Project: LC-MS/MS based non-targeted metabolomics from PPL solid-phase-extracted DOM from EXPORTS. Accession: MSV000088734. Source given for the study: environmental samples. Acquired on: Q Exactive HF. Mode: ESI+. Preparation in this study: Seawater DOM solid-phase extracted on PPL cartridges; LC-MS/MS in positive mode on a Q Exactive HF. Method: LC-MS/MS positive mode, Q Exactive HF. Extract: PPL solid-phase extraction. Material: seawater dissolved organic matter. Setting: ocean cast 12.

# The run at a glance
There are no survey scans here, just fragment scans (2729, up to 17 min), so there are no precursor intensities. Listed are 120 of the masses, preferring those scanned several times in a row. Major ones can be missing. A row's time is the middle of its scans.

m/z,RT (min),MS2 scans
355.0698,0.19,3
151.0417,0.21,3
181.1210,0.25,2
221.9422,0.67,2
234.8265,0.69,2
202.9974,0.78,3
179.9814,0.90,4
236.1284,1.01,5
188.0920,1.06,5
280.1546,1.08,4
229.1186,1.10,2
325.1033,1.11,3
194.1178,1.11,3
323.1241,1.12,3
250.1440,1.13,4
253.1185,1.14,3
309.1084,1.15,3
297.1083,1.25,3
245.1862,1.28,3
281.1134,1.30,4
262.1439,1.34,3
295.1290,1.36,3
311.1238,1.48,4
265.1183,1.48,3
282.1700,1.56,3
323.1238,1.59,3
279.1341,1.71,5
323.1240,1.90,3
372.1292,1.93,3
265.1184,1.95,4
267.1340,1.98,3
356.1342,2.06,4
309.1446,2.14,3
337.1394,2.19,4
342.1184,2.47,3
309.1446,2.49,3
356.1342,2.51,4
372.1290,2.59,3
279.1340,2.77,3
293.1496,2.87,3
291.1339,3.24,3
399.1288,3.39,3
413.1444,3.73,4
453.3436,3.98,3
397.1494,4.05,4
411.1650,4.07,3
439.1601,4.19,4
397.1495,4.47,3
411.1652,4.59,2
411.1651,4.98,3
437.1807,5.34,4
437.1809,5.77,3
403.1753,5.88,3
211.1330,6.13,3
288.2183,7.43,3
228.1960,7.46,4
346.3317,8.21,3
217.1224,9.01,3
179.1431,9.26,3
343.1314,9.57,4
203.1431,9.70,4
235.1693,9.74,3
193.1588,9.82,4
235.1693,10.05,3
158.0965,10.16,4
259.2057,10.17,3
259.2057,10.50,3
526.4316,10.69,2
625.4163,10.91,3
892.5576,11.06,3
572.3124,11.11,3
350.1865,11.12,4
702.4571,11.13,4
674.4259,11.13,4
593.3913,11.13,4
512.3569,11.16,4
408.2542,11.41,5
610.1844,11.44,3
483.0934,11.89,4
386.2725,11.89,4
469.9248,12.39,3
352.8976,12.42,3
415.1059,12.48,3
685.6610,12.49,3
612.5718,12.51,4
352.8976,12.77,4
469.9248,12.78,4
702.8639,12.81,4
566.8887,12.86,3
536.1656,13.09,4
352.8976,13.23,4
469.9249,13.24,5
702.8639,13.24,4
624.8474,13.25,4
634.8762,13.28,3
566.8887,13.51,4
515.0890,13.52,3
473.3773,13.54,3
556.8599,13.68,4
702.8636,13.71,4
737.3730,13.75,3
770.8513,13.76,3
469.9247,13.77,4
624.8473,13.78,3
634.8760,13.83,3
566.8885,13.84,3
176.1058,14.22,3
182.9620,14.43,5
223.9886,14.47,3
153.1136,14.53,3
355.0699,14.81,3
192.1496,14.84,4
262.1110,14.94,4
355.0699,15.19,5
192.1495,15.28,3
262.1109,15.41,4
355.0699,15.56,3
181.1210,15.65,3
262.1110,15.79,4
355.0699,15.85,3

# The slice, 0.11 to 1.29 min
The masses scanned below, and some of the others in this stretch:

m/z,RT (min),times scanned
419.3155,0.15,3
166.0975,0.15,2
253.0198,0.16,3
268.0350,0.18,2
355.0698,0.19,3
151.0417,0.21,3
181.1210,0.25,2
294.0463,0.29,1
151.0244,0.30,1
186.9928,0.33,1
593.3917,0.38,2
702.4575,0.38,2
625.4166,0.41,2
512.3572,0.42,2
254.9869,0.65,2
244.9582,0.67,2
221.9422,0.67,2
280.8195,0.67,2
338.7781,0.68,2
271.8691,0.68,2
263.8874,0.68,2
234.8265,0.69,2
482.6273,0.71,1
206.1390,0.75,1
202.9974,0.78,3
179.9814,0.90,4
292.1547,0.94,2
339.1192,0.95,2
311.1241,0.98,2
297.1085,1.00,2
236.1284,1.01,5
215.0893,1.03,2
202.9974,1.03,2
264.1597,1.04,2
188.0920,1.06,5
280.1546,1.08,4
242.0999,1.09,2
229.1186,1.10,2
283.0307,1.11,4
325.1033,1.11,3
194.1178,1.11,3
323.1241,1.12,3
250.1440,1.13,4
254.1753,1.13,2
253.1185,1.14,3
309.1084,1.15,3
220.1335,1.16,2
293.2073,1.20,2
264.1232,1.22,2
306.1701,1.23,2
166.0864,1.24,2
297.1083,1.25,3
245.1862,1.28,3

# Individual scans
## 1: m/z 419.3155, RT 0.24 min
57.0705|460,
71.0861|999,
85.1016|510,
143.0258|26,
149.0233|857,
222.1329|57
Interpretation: C26H43O4+; most likely C26H42O4 as [M+H]+. No structure assigned. Confidence 0.98. Likely class: Benzene and substituted derivatives.
Assigned peaks: m/z 57.0705 C4H9+; m/z 71.0861 C5H11+; m/z 85.1016 C6H13+; m/z 149.0233 C8H5O3+

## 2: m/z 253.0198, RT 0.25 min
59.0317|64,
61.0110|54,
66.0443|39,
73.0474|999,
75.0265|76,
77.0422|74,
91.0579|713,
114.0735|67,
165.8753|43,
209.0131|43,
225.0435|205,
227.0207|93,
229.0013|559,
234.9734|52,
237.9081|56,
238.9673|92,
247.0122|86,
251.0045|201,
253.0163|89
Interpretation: Reads as iron adduct ion (FeC7H17O4S+). Confidence 0.92.

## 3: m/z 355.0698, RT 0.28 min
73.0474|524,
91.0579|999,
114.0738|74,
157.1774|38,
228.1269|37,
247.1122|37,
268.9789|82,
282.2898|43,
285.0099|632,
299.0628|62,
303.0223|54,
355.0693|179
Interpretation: Likely siloxane background ion. Confidence 0.95.

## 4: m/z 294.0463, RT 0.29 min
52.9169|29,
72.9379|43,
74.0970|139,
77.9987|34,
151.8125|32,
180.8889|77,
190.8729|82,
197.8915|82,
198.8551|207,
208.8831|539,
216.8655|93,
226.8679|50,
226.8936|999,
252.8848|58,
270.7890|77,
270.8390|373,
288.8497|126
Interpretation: Likely inorganic or metal-containing ion. Confidence 0.80.

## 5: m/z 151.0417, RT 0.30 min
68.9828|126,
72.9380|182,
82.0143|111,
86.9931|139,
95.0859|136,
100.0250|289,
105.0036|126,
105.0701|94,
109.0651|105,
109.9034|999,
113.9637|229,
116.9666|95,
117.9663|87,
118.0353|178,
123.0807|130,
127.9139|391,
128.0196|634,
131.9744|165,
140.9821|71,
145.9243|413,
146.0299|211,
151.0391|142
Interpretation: No annotation.

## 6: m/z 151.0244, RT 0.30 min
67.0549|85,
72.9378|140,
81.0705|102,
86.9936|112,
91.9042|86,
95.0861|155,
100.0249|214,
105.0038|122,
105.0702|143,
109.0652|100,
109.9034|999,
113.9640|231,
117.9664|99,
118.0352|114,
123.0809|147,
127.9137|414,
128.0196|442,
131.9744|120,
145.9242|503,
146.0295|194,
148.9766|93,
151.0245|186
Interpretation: No confident match or formula.

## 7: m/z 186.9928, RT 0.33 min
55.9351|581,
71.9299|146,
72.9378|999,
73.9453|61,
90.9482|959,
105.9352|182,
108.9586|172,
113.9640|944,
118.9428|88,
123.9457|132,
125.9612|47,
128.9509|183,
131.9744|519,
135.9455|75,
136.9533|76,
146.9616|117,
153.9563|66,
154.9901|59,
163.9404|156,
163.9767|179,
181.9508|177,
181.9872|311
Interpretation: Likely inorganic or metal-containing ion. Confidence 0.80.

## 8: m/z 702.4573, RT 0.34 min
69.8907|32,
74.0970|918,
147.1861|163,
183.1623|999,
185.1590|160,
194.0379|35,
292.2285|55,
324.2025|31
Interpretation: Tentative formulas, best first: C40H64NO9+, score 0.61. If right, neutral C40H63NO9, [M+H]+. If C40H64NO9+: fragments: 292.2285 C18H30NO2+, 74.0970 C4H12N+.

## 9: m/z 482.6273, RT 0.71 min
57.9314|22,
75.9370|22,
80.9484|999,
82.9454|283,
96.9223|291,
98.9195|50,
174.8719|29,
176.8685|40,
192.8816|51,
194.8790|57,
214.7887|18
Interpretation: Likely inorganic or metal-containing ion. Confidence 0.80.

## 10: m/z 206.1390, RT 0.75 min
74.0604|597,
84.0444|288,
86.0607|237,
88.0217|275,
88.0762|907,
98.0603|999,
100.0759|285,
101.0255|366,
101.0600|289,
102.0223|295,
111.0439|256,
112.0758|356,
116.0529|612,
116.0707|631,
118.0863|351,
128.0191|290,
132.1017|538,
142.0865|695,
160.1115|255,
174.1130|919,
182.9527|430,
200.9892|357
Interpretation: C9H20NO4+; most likely C9H19NO4 as [M+H]+. No structure assigned. Confidence 0.75.
Assigned peaks: m/z 74.0604 C3H8NO+ (loss of C6H12O3); m/z 84.0444 C4H6NO+; m/z 86.0607 C4H8NO+ (loss of C5H12O3); m/z 88.0762 C4H10NO+ (loss of C5H10O3); m/z 98.0603 C5H8NO+; m/z 100.0759 C5H10NO+ (loss of C4H10O3); m/z 101.0600 C5H9O2+ (loss of C4H11NO2); m/z 111.0439 C6H7O2+; m/z 112.0758 C6H10NO+; m/z 116.0707 C5H10NO2+ (loss of C4H10O2); m/z 118.0863 C5H12NO2+ (loss of C4H8O2); m/z 132.1017 C6H14NO2+ (loss of C3H6O2); m/z 142.0865 C7H12NO2+; m/z 174.1130 C8H16NO3+ (loss of CH4O)
Chance of each structure for C9H19NO4 [M+H]+: 4-(dimethylamino)-2-methoxy-6-methyloxane-3,5-diol, COC1OC(C)C(O)C(N(C)C)C1O: 0.17; other: 0.83

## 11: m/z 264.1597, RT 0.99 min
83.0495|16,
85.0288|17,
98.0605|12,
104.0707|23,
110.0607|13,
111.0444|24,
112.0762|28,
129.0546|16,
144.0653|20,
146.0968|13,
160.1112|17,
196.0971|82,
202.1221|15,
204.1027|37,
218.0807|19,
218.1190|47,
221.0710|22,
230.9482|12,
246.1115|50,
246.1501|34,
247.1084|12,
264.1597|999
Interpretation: Tentative composition C15H22NO3+. Confidence 0.79.
Assigned peaks: m/z 83.0495 C5H7O+ (loss of C10H15NO2); m/z 85.0288 C4H5O2+ (loss of C11H17NO); m/z 98.0605 C5H8NO+ (loss of C10H14O2); m/z 104.0707 C4H10NO2+ (loss of C11H12O); m/z 110.0607 C6H8NO+ (loss of C9H14O2); m/z 111.0444 C6H7O2+ (loss of C9H15NO); m/z 112.0762 C6H10NO+ (loss of C9H12O2); m/z 129.0546 C6H9O3+ (loss of C9H13N); m/z 144.0653 C6H10NO3+ (loss of C9H12); m/z 146.0968 C10H12N+ (loss of C5H10O3); m/z 196.0971 C10H14NO3+ (loss of C5H8); m/z 204.1027 C12H14NO2+ (loss of C3H8O); m/z 218.1190 C13H16NO2+ (loss of C2H6O); m/z 246.1501 C15H20NO2+ (loss of H2O); m/z 264.1597 C15H22NO3+ precursor

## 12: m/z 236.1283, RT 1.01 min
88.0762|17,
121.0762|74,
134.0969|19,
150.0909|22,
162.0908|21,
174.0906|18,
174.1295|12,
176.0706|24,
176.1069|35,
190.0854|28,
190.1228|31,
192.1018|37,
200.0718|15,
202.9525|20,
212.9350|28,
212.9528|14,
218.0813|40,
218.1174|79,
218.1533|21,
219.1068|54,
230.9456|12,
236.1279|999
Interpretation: Tentative composition C13H18NO3+.

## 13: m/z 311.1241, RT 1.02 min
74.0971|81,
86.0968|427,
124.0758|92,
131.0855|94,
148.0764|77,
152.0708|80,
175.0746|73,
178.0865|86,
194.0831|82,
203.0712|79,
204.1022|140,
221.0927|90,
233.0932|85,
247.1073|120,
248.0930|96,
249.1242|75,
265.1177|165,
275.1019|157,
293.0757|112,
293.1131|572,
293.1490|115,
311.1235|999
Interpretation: C14H19N2O6+; most likely C14H18N2O6 as [M+H]+. No structure assigned. Confidence 0.74.
Assigned peaks: m/z 74.0971 C4H12N+; m/z 86.0968 C5H12N+; m/z 124.0758 C7H10NO+ (loss of C7H9NO5); m/z 131.0855 C10H11+ (loss of C4H8N2O6); m/z 148.0764 C9H10NO+ (loss of C5H9NO5); m/z 152.0708 C8H10NO2+ (loss of C6H9NO4); m/z 178.0865 C10H12NO2+ (loss of C4H7NO4); m/z 203.0712 C12H11O3+ (loss of C2H8N2O3); m/z 204.1022 C12H14NO2+ (loss of C2H5NO4); m/z 221.0927 C11H13N2O3+ (loss of C3H6O3); m/z 233.0932 C12H13N2O3+ (loss of C2H6O3); m/z 248.0930 C13H14NO4+ (loss of CH5NO2); m/z 249.1242 C13H17N2O3+ (loss of CH2O3); m/z 311.1235 C14H19N2O6+ precursor

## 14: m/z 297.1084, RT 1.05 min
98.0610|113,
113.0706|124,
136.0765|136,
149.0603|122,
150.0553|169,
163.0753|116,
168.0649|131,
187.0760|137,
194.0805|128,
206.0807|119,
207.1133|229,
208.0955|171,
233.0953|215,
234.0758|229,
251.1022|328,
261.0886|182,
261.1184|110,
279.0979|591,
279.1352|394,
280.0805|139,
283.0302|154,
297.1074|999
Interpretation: C13H17N2O6+; most likely C13H16N2O6 as [M+H]+. No structure assigned.

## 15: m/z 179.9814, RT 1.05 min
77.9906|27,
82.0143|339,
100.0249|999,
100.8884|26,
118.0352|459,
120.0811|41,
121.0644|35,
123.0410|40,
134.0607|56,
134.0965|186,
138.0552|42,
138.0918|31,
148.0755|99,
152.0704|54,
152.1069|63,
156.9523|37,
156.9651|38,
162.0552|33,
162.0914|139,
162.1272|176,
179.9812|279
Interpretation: Mass differences fit SO3 to 100.0249.

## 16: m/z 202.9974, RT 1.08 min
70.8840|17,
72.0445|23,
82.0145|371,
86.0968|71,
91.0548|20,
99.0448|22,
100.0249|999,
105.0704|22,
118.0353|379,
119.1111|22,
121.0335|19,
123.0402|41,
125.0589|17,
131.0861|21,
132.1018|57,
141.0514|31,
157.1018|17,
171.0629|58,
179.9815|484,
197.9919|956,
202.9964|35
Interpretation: Reads as magnesium adduct ion (MgC4H7N2O4S+). Confidence 0.50.

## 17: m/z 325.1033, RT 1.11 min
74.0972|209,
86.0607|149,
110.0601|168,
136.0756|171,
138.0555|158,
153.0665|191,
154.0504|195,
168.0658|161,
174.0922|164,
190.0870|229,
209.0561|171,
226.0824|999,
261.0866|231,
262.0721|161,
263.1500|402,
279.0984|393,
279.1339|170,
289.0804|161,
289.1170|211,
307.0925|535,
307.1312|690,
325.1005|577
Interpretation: Tentative composition C14H17N2O7+. A better scan would help confirm this. Confidence 0.80.
Assigned peaks: m/z 74.0972 C4H12N+; m/z 86.0607 C4H8NO+; m/z 110.0601 C6H8NO+; m/z 136.0756 C8H10NO+ (loss of C6H7NO6); m/z 138.0555 C7H8NO2+ (loss of C7H9NO5); m/z 153.0665 C7H9N2O2+ (loss of C7H8O5); m/z 154.0504 C7H8NO3+ (loss of C7H9NO4); m/z 168.0658 C8H10NO3+ (loss of C6H7NO4); m/z 174.0922 C11H12NO+ (loss of C3H5NO6); m/z 190.0870 C11H12NO2+ (loss of C3H5NO5); m/z 209.0561 C9H9N2O4+ (loss of C5H8O3); m/z 262.0721 C13H12NO5+ (loss of CH5NO2); m/z 279.0984 C13H15N2O5+ (loss of CH2O2); m/z 307.0925 C14H15N2O6+ (loss of H2O); m/z 325.1005 C14H17N2O7+ precursor
Chance of each structure for C14H16N2O7 [M+H]+: Portulacaxanthin I, O=C(O)C1=CC(=CC=[N+]2CC(O)CC2C(=O)[O-])CC(C(=O)O)N1: 0.07; COc1cc(N2C(=O)NC(CC(=O)O)C2=O)cc(OC)c1OC: 0.06; other: 0.87

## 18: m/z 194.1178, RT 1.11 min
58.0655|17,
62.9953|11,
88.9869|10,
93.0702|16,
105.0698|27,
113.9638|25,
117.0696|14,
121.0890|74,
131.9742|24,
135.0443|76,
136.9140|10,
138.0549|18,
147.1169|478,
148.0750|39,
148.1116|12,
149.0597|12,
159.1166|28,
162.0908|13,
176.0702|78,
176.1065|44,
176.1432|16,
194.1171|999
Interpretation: Composition C11H16NO2+; not identified further.

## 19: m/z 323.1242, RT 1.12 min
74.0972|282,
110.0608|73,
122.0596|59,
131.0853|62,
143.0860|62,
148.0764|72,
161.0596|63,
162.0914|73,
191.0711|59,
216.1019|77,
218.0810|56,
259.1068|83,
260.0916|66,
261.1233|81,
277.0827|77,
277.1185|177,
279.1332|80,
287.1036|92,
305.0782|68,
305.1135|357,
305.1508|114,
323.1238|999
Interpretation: C15H19N2O6+; most likely C15H18N2O6 as [M+H]+. No structure assigned. Confidence 0.81.
Assigned peaks: m/z 74.0972 C4H12N+; m/z 110.0608 C6H8NO+; m/z 122.0596 C7H8NO+; m/z 131.0853 C10H11+ (loss of C5H8N2O6); m/z 143.0860 C11H11+ (loss of C4H8N2O6); m/z 148.0764 C9H10NO+ (loss of C6H9NO5); m/z 161.0596 C10H9O2+ (loss of C5H10N2O4); m/z 162.0914 C10H12NO+ (loss of C5H7NO5); m/z 191.0711 C11H11O3+ (loss of C4H8N2O3); m/z 216.1019 C13H14NO2+ (loss of C2H5NO4); m/z 218.0810 C12H12NO3+ (loss of C3H7NO3); m/z 259.1068 C11H17NO6+•; m/z 261.1233 C14H17N2O3+ (loss of CH2O3); m/z 277.0827 C13H13N2O5+ (loss of C2H6O); m/z 277.1185 C14H17N2O4+ (loss of CH2O2); m/z 287.1036 C15H15N2O4+ (loss of 2 H2O); m/z 305.1135 C15H17N2O5+ (loss of H2O); m/z 323.1238 C15H19N2O6+ precursor

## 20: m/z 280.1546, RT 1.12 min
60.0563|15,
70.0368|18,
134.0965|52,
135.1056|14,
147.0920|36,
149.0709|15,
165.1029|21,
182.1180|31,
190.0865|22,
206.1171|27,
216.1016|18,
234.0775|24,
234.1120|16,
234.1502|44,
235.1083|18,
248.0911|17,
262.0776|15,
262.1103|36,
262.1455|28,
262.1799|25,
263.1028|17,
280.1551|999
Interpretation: Tentative composition C15H22NO4+.

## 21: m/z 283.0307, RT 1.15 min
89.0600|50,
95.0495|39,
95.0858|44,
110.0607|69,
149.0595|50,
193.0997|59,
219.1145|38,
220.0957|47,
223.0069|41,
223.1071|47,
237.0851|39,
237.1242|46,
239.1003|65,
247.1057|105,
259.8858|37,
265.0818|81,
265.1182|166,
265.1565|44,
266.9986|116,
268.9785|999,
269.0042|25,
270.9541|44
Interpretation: No confident match or formula.

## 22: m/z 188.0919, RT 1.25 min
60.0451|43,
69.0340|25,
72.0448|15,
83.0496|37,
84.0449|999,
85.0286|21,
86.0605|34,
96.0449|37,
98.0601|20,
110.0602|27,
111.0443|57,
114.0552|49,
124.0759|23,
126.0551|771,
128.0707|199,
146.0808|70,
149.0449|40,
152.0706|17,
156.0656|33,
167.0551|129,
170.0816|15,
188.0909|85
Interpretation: Composition C8H14NO4+; not identified further. Confidence 1.00.
Assigned peaks: m/z 60.0451 C2H6NO+ (loss of C6H8O3); m/z 84.0449 C4H6NO+ (loss of C4H8O3); m/z 111.0443 C6H7O2+ (loss of C2H7NO2); m/z 114.0552 C5H8NO2+ (loss of C3H6O2); m/z 126.0551 C6H8NO2+ (loss of C2H6O2); m/z 128.0707 C6H10NO2+ (loss of C2H4O2); m/z 146.0808 C6H12NO3+ (loss of C2H2O); m/z 188.0909 C8H14NO4+ precursor

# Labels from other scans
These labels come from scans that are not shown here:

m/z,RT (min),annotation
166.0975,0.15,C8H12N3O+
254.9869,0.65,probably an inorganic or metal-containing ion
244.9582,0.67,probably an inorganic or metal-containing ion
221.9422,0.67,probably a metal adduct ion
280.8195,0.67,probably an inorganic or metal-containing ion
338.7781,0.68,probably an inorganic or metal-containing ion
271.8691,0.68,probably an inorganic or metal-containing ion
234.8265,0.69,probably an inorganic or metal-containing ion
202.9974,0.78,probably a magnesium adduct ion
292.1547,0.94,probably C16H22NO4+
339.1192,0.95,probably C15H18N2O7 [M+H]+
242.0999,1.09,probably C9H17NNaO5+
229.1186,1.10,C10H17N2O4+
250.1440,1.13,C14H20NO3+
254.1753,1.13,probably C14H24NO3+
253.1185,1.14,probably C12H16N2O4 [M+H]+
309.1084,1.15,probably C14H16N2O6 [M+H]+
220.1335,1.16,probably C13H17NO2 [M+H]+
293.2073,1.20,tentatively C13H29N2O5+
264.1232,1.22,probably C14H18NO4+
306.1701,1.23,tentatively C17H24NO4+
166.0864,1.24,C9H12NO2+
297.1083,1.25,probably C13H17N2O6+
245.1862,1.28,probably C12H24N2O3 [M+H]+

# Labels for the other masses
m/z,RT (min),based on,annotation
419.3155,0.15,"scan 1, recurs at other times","probably C26H42O4 [M+H]+ (perhaps background, or a peak's tail)"
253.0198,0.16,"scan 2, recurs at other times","probably an iron adduct ion (perhaps background, or a peak's tail)"
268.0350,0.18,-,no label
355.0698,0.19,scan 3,probably a siloxane background ion
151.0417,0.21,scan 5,no label
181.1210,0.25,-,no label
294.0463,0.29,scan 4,probably an inorganic or metal-containing ion
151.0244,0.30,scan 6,no label
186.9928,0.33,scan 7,probably an inorganic or metal-containing ion
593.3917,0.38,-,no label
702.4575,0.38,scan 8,no label
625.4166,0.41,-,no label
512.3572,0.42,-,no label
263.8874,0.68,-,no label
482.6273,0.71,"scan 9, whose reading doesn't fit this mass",no label
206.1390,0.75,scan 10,probably C9H19NO4 [M+H]+
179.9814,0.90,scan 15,no label
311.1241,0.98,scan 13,probably C14H18N2O6 [M+H]+
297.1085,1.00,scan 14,probably C13H16N2O6 [M+H]+
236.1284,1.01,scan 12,tentatively C13H18NO3+
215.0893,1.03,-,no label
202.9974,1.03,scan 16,probably a magnesium adduct ion
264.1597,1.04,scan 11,tentatively C15H22NO3+
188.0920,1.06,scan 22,C8H14NO4+
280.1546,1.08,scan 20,tentatively C15H22NO4+
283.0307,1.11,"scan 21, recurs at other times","no label (perhaps background, or a peak's tail)"
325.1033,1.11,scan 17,tentatively C14H17N2O7+
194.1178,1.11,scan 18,probably C11H16NO2+
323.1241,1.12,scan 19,probably C15H18N2O6 [M+H]+